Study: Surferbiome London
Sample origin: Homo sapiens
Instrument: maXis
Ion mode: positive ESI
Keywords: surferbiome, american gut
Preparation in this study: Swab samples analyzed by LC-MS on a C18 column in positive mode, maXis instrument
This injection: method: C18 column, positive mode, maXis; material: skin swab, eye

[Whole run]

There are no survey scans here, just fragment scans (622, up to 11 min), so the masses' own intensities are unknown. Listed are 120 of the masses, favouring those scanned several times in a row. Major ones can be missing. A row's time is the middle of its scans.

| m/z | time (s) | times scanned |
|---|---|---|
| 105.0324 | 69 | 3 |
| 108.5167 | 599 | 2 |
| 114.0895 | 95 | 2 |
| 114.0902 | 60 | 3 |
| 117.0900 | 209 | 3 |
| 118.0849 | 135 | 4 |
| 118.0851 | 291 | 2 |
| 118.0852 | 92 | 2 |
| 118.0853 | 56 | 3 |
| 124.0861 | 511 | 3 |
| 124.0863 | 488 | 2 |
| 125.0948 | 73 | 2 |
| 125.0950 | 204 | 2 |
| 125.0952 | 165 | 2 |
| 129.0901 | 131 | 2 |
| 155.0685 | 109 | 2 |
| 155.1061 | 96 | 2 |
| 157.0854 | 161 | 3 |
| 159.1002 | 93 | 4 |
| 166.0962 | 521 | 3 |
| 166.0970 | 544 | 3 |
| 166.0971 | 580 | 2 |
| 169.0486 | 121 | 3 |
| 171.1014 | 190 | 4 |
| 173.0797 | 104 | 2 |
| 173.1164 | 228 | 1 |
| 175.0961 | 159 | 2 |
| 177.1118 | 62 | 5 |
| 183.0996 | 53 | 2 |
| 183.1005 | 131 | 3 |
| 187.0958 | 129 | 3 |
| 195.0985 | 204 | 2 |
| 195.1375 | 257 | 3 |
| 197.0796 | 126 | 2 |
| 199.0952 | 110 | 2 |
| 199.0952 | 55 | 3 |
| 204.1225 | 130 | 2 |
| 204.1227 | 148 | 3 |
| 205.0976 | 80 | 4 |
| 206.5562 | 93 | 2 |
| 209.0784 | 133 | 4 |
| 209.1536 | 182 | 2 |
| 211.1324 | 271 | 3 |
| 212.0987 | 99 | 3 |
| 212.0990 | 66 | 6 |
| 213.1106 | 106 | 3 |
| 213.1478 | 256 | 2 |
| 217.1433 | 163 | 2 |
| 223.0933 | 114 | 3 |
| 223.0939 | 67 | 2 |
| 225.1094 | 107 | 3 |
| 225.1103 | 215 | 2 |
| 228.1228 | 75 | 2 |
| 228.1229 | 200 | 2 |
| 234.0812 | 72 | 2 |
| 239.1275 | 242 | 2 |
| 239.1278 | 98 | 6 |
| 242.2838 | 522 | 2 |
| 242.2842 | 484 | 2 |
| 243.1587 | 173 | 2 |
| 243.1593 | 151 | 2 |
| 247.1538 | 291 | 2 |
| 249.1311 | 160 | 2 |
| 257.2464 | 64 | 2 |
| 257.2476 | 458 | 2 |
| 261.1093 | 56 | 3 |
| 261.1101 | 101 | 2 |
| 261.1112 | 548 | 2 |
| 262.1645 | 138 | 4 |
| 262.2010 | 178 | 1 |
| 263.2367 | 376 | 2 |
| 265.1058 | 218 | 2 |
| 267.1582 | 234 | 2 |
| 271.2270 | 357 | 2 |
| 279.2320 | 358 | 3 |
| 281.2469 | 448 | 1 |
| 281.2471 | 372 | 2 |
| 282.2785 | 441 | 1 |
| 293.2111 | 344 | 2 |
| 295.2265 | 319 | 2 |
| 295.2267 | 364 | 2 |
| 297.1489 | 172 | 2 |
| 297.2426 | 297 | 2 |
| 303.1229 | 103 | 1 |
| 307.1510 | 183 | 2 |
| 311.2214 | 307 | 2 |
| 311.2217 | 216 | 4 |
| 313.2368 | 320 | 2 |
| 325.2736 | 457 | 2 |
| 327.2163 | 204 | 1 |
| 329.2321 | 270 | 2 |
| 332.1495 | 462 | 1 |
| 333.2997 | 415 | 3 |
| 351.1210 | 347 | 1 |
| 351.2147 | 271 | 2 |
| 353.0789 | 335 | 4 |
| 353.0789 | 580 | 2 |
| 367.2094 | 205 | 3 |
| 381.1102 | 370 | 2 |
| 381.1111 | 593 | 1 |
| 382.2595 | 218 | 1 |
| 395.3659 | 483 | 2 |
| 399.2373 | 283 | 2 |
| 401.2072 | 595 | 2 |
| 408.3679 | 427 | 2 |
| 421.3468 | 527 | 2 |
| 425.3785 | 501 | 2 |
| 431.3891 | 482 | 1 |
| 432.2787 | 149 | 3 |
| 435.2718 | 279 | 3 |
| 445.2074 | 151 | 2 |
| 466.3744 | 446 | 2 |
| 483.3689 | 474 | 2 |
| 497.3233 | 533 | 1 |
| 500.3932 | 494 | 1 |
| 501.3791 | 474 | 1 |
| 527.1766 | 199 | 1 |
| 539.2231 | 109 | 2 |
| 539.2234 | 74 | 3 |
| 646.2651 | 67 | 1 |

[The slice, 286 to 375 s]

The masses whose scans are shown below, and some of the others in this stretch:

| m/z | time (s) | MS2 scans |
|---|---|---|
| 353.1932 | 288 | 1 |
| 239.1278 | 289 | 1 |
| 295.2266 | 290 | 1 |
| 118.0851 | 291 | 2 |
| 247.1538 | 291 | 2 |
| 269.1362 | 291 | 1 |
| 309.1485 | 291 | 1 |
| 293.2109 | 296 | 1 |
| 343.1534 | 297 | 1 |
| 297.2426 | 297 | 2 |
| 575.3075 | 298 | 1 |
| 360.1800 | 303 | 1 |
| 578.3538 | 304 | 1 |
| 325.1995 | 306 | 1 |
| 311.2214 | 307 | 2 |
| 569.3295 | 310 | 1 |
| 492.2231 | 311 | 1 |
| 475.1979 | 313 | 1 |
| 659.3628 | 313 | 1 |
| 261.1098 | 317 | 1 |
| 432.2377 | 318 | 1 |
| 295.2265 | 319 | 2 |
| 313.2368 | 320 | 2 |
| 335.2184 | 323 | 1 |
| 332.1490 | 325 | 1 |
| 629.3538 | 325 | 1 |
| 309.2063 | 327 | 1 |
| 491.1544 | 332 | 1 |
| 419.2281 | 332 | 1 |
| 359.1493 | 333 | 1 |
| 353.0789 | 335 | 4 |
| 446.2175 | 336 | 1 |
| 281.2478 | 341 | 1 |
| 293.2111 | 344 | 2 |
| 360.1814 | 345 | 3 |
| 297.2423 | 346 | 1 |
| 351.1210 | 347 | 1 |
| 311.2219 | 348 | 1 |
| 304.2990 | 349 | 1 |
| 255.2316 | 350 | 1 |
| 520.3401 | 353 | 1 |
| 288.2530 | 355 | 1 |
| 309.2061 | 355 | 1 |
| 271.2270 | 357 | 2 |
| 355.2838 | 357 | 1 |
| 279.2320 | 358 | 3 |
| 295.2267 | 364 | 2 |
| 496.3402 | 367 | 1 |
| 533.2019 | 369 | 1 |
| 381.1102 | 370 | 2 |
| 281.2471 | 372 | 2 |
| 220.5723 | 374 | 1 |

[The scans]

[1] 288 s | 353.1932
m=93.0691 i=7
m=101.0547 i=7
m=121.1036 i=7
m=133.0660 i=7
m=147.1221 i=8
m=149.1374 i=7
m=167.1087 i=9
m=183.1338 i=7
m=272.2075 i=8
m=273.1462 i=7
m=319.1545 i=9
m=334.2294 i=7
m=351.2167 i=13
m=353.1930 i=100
Ion formula probably C17H30NaO6+. Another ion of the same compound would help confirm this.

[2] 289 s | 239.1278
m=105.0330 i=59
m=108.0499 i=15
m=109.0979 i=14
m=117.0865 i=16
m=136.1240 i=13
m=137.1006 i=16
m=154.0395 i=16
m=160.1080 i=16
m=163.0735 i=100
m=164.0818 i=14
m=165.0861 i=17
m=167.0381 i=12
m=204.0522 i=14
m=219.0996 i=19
Likely formula C13H18O4 ([M+H]+, ion C13H19O4+). Much of the strong signal is not assigned to this ion.

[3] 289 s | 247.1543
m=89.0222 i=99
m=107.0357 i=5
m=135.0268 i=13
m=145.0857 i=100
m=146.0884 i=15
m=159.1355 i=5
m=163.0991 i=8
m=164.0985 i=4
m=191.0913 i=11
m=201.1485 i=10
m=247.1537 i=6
Likely formula C12H22O5 ([M+H]+, ion C12H23O5+). A better scan would help confirm this. Estimated probability 0.93.
Chance of each structure for C12H22O5 [M+H]+: dibutyl (s)-malate, CCCCOC(=O)CC(O)C(=O)OCCCC: 17%; butyl 2-(2-butoxy-2-oxoethoxy)acetate, CCCCOC(=O)COCC(=O)OCCCC: 5%; other: 78%
Fragment ions: 89.0222 C3H5O3+; 145.0857 C7H13O3+; 191.0913 C8H15O5+ (loss of C4H8); 201.1485 C11H21O3+ (loss of CH2O2); 247.1537 C12H23O5+ (precursor)

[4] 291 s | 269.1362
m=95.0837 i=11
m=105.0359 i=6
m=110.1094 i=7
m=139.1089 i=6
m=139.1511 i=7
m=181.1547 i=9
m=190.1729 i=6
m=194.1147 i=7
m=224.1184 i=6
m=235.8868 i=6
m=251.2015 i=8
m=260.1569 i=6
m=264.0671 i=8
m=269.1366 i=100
Elutes with scan 3, and together they fit one molecule, C12H22O5, as [M+H]+ there and [M+Na]+ here. That would make the ion C12H22NaO5+.

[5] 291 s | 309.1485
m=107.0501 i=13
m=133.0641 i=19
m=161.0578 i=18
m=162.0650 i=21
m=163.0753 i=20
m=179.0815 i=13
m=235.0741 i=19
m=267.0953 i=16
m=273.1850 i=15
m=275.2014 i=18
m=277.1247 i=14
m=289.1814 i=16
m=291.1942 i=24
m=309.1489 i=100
Ion formula probably C20H21O3+.

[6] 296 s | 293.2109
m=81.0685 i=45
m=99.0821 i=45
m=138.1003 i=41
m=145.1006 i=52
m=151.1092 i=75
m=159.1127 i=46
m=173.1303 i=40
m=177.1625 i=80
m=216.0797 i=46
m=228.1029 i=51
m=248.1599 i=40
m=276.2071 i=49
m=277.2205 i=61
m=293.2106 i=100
Ion formula C18H29O3+; adduct and structure open. Much of the strong signal is not assigned to this ion.

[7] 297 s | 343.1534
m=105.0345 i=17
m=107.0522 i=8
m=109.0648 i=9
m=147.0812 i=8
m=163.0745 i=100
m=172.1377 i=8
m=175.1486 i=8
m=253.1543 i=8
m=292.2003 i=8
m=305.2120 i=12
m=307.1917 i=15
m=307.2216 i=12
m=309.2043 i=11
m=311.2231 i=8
[M+H]+ of C20H22O5; probably Di(propylene glycol) dibenzoate, CC(COCC(C)OC(=O)c1ccccc1)OC(=O)c1ccccc1 or a near isomer. Estimated probability 0.75.
Chance of each structure for C20H22O5 [M+H]+: Di(propylene glycol) dibenzoate, CC(COCC(C)OC(=O)c1ccccc1)OC(=O)c1ccccc1: 43%; 3-(3-benzoyloxypropoxy)propyl benzoate, O=C(OCCCOCCCOC(=O)c1ccccc1)c1ccccc1: 7%; 2-(2-benzoyloxypropoxy)propyl benzoate, CC(COC(=O)c1ccccc1)OCC(C)OC(=O)c1ccccc1: 5%; other: 45%
Fragment ions: 109.0648 C7H9O+; 163.0745 C10H11O2+

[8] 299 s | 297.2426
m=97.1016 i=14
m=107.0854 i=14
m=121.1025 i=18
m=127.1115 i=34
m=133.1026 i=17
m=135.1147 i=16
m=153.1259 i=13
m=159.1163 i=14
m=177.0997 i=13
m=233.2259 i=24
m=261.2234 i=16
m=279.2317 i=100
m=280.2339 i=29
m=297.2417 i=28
Ion formula C18H33O3+; adduct and structure open. Estimated probability 1.00.
Fragment ions: 97.1016 C7H13+; 107.0854 C8H11+; 127.1115 C8H15O+; 153.1259 C10H17O+; 159.1163 C12H15+; 233.2259 C17H29+ (loss of CH2O2 + H2O); 279.2317 C18H31O2+ (loss of H2O); 297.2417 C18H33O3+ (precursor)

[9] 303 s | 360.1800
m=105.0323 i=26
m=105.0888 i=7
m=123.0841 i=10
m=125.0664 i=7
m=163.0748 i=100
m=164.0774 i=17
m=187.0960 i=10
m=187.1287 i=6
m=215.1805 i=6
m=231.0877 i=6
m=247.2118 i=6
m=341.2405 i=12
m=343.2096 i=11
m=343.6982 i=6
Ion formula probably C20H26NO5+. Estimated probability 0.60.
Fragment ions: 105.0323 C7H5O+; 163.0748 C10H11O2+; 187.0960 C9H15O4+

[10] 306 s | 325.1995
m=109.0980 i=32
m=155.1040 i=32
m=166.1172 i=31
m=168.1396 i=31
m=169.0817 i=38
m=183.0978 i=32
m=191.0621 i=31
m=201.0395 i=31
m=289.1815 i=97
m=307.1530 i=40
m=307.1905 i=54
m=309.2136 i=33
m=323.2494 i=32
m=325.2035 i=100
No formula scored well. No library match.

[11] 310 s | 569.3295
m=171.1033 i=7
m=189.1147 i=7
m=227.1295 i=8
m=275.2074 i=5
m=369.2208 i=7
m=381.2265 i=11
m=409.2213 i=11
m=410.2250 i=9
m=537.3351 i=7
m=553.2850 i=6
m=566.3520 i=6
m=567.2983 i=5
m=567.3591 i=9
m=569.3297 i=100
Ion formula probably C28H50NaO10+. Another ion of the same compound would help confirm this.

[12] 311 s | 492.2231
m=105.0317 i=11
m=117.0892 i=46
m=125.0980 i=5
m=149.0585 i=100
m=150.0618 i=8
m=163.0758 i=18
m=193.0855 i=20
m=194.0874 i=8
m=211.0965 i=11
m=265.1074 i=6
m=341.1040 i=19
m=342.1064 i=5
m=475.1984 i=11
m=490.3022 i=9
Ion formula probably C25H34NO9+. Another ion of the same compound would help confirm this. Estimated probability 0.58.
Fragment ions: 149.0585 C9H9O2+; 193.0855 C11H13O3+; 211.0965 C11H15O4+; 265.1074 C14H17O5+

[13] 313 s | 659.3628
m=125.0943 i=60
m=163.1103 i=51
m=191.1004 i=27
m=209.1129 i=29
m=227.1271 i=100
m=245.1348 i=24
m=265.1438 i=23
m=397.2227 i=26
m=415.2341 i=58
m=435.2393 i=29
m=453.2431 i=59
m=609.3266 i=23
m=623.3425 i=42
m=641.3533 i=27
Ion formula probably C33H55O13+. A better scan would help confirm this.

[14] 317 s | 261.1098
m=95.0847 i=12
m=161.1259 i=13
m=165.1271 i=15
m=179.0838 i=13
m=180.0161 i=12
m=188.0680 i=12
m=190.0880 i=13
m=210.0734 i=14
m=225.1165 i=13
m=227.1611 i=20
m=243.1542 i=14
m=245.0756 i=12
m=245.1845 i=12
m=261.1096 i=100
Ion formula C13H18NaO4+; adduct and structure open. Another ion of the same compound would help confirm this.

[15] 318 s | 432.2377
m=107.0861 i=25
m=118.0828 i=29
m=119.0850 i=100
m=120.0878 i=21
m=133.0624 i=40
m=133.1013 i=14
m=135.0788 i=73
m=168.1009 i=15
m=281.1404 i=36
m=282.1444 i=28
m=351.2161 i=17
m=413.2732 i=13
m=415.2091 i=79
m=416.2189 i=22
Ion formula probably C24H34NO6+. Estimated probability 0.83.
Fragment ions: 107.0861 C8H11+; 119.0850 C9H11+; 133.1013 C10H13+; 168.1009 C9H14NO2+; 281.1404 C18H19NO2+•; 282.1444 C15H22O5+•; 351.2161 C20H31O5+ (loss of C4H3NO); 415.2091 C24H31O6+ (loss of NH3); 416.2189 C24H32O6+•

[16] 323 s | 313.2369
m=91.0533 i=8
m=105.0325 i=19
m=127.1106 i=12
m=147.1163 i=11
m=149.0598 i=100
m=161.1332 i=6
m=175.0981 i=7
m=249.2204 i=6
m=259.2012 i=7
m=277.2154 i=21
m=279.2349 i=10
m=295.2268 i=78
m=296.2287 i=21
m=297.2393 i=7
Likely formula C18H32O4 ([M+H]+, ion C18H33O4+). Estimated probability 0.80.
Fragment ions: 91.0533 C7H7+; 105.0325 C7H5O+; 127.1106 C8H15O+; 147.1163 C11H15+; 149.0598 C9H9O2+; 249.2204 C17H29O+ (loss of CH2O2 + H2O); 277.2154 C18H29O2+ (loss of 2 H2O); 295.2268 C18H31O3+ (loss of H2O)

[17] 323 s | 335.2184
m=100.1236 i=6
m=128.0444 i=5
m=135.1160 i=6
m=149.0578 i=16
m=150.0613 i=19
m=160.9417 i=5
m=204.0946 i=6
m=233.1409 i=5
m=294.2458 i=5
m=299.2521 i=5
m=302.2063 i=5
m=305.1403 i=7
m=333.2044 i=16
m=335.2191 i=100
Elutes with scan 16, and the two masses fit one molecule, C18H32O4, as [M+H]+ there and [M+Na]+ here. That would make the ion C18H32NaO4+.

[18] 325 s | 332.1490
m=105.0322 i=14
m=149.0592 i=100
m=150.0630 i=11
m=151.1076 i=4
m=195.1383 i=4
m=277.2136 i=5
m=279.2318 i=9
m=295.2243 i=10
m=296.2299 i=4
Ion formula probably C18H22NO5+. Estimated probability 0.84.
Fragment ions: 105.0322 C7H5O+; 149.0592 C9H9O2+; 195.1383 C12H19O2+

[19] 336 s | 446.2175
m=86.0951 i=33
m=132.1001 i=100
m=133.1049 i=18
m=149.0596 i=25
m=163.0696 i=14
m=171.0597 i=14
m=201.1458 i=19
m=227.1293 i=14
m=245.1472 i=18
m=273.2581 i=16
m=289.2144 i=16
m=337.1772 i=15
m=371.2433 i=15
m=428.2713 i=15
Ion formula probably C24H32NO7+. A better scan would help confirm this.

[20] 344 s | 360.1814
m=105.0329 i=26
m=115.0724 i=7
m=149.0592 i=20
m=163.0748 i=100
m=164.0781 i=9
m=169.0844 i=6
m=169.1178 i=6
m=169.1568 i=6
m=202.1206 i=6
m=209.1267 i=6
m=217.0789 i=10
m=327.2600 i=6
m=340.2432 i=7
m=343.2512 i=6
Ion formula C20H26NO5+; adduct and structure open. Estimated probability 0.94.
Fragment ions: 105.0329 C7H5O+; 149.0592 C9H9O2+; 163.0748 C10H11O2+; 169.0844 C9H13O3+; 202.1206 C13H16NO+

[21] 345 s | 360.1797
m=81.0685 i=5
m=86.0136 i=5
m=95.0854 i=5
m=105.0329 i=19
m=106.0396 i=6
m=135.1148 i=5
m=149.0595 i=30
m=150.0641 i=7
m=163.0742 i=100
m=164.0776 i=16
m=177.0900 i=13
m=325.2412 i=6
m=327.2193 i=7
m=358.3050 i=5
Ion formula probably C20H26NO5+. Estimated probability 0.89.
Fragment ions: 95.0854 C7H11+; 105.0329 C7H5O+; 149.0595 C9H9O2+; 163.0742 C10H11O2+; 177.0900 C11H13O2+

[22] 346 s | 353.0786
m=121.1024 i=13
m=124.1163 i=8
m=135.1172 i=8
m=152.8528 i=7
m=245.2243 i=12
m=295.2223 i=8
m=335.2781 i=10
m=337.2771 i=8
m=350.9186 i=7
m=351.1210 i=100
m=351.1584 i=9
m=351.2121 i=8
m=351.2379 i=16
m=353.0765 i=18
Small ions: 135.1172 C10H15+. No formula scored well. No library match.

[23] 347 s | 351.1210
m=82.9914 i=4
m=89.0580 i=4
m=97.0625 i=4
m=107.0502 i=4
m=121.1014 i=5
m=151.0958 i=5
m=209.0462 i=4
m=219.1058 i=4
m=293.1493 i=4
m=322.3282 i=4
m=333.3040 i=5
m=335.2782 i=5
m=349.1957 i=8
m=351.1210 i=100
Ion formula C19H20NaO5+; adduct and structure open. Another ion of the same compound would help confirm this.

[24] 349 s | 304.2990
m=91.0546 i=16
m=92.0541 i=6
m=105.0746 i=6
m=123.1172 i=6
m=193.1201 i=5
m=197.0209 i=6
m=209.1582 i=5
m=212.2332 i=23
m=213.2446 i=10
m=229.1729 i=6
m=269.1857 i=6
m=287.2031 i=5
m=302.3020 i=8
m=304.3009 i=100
Small ions: 123.1172 C9H15+, 91.0546 C7H7+. Commonly read as 91.0546 (benzyl or tropylium), though other structures fit. No formula scored well. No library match.

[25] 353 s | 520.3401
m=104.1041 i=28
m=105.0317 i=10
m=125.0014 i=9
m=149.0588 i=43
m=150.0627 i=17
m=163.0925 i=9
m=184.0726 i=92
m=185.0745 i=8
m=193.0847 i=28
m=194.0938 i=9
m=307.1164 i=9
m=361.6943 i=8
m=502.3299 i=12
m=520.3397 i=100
Tentatively the lipid LPC 18:2 (C26H50NO7P, [M+H]+). Estimated probability 0.58.
Fragment ions: 149.0588 C9H9O2+; 184.0726 C5H15NO4P+; 193.0847 C11H13O3+; 194.0938 C7H17NO3P+; 502.3299 C26H49NO6P+ (loss of H2O); 520.3397 C26H51NO7P+ (precursor)

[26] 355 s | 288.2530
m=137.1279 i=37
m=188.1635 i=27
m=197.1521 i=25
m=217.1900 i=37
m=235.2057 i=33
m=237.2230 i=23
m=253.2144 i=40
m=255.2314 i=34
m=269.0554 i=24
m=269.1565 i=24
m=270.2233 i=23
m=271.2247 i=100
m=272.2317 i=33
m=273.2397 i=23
Ion formula C16H34NO3+; adduct and structure open. Much of the strong signal is not assigned to this ion.

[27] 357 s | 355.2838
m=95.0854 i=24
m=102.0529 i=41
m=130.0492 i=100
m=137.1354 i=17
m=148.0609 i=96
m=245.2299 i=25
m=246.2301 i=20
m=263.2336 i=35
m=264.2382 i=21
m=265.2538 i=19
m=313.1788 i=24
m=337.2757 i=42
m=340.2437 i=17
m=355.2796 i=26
Ion formula probably C21H39O4+. Much of the strong signal is not assigned to this ion.

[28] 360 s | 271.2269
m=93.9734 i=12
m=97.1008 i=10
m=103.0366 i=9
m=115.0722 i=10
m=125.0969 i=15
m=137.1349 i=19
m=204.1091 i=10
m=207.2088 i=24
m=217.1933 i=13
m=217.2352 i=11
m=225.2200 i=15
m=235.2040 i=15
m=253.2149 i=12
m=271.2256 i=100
Ion formula C16H31O3+; adduct and structure open.

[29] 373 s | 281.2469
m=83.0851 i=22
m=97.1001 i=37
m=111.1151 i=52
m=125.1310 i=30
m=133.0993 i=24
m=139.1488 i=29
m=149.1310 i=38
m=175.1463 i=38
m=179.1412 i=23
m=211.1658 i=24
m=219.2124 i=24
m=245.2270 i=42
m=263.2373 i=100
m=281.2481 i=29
Ion formula C18H33O2+; adduct and structure open. A better scan would help confirm this.

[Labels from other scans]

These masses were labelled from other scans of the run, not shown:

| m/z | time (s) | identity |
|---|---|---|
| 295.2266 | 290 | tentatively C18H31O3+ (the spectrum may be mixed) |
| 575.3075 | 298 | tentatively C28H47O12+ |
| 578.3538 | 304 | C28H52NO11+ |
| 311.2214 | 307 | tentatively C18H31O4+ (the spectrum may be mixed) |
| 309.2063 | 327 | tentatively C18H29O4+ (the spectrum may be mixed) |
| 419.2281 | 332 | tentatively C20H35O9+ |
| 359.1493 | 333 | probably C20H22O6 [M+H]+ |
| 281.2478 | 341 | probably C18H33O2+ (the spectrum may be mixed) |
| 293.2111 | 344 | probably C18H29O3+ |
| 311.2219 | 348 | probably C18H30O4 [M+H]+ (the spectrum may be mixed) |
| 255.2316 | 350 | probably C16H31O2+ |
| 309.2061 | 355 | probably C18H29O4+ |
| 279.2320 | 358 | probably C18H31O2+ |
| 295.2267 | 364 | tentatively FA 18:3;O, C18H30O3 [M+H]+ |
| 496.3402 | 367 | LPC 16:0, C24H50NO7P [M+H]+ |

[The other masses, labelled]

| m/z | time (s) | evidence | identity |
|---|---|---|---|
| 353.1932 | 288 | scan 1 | tentatively C17H30NaO6+ |
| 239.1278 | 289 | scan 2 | probably C13H18O4 [M+H]+ (the spectrum may be mixed) |
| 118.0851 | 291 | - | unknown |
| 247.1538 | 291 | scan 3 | probably C12H22O5 [M+H]+ |
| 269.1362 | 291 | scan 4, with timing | probably [M+Na]+ of the molecule that gives 247.1538 (C12H22O5) |
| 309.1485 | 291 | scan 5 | tentatively C20H21O3+ |
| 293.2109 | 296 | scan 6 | probably C18H29O3+ (the spectrum may be mixed) |
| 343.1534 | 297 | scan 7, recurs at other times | likely Di(propylene glycol) dibenzoate or an isomer, C20H22O5 [M+H]+, usually a lab contaminant (perhaps background, or a peak's tail) |
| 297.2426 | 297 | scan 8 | C18H33O3+ |
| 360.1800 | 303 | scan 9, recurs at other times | tentatively C20H26NO5+ (perhaps background, or a peak's tail) |
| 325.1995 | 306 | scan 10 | unknown |
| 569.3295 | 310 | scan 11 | tentatively C28H50NaO10+ |
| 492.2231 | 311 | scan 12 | tentatively C25H34NO9+ |
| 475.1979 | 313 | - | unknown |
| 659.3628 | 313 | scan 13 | tentatively C33H55O13+ |
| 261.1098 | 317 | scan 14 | probably C13H18NaO4+ |
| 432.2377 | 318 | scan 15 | tentatively C24H34NO6+ |
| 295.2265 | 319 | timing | probably [M+H-H2O]+ of the molecule that gives 313.2368 (C18H32O4) |
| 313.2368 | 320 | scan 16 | probably C18H32O4 [M+H]+ |
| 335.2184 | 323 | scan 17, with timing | probably [M+Na]+ of the molecule that gives 313.2368 (C18H32O4) |
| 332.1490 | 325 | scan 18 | tentatively C18H22NO5+ |
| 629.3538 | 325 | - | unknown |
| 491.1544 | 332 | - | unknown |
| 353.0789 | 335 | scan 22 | unknown |
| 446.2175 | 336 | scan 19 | tentatively C24H32NO7+ |
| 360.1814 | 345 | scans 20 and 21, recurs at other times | C20H26NO5+ (perhaps background, or a peak's tail) |
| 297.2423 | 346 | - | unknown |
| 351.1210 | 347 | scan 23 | probably C19H20NaO5+ |
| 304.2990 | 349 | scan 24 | unknown |
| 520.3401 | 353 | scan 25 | tentatively LPC 18:2, C26H50NO7P [M+H]+ |
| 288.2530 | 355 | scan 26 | probably C16H34NO3+ (the spectrum may be mixed) |
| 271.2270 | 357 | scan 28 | probably C16H31O3+ |
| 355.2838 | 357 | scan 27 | tentatively C21H39O4+ (the spectrum may be mixed) |
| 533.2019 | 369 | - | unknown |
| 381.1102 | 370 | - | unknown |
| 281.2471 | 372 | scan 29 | probably C18H33O2+ |
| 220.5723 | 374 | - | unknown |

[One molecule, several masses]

- At 291 s, 2 masses probably come from one molecule, C12H22O5: 247.1538 [M+H]+ and 269.1362 [M+Na]+.
- At 320 s, 3 masses probably come from one molecule, C18H32O4: 313.2368 [M+H]+, 335.2184 [M+Na]+ and 295.2265 [M+H-H2O]+.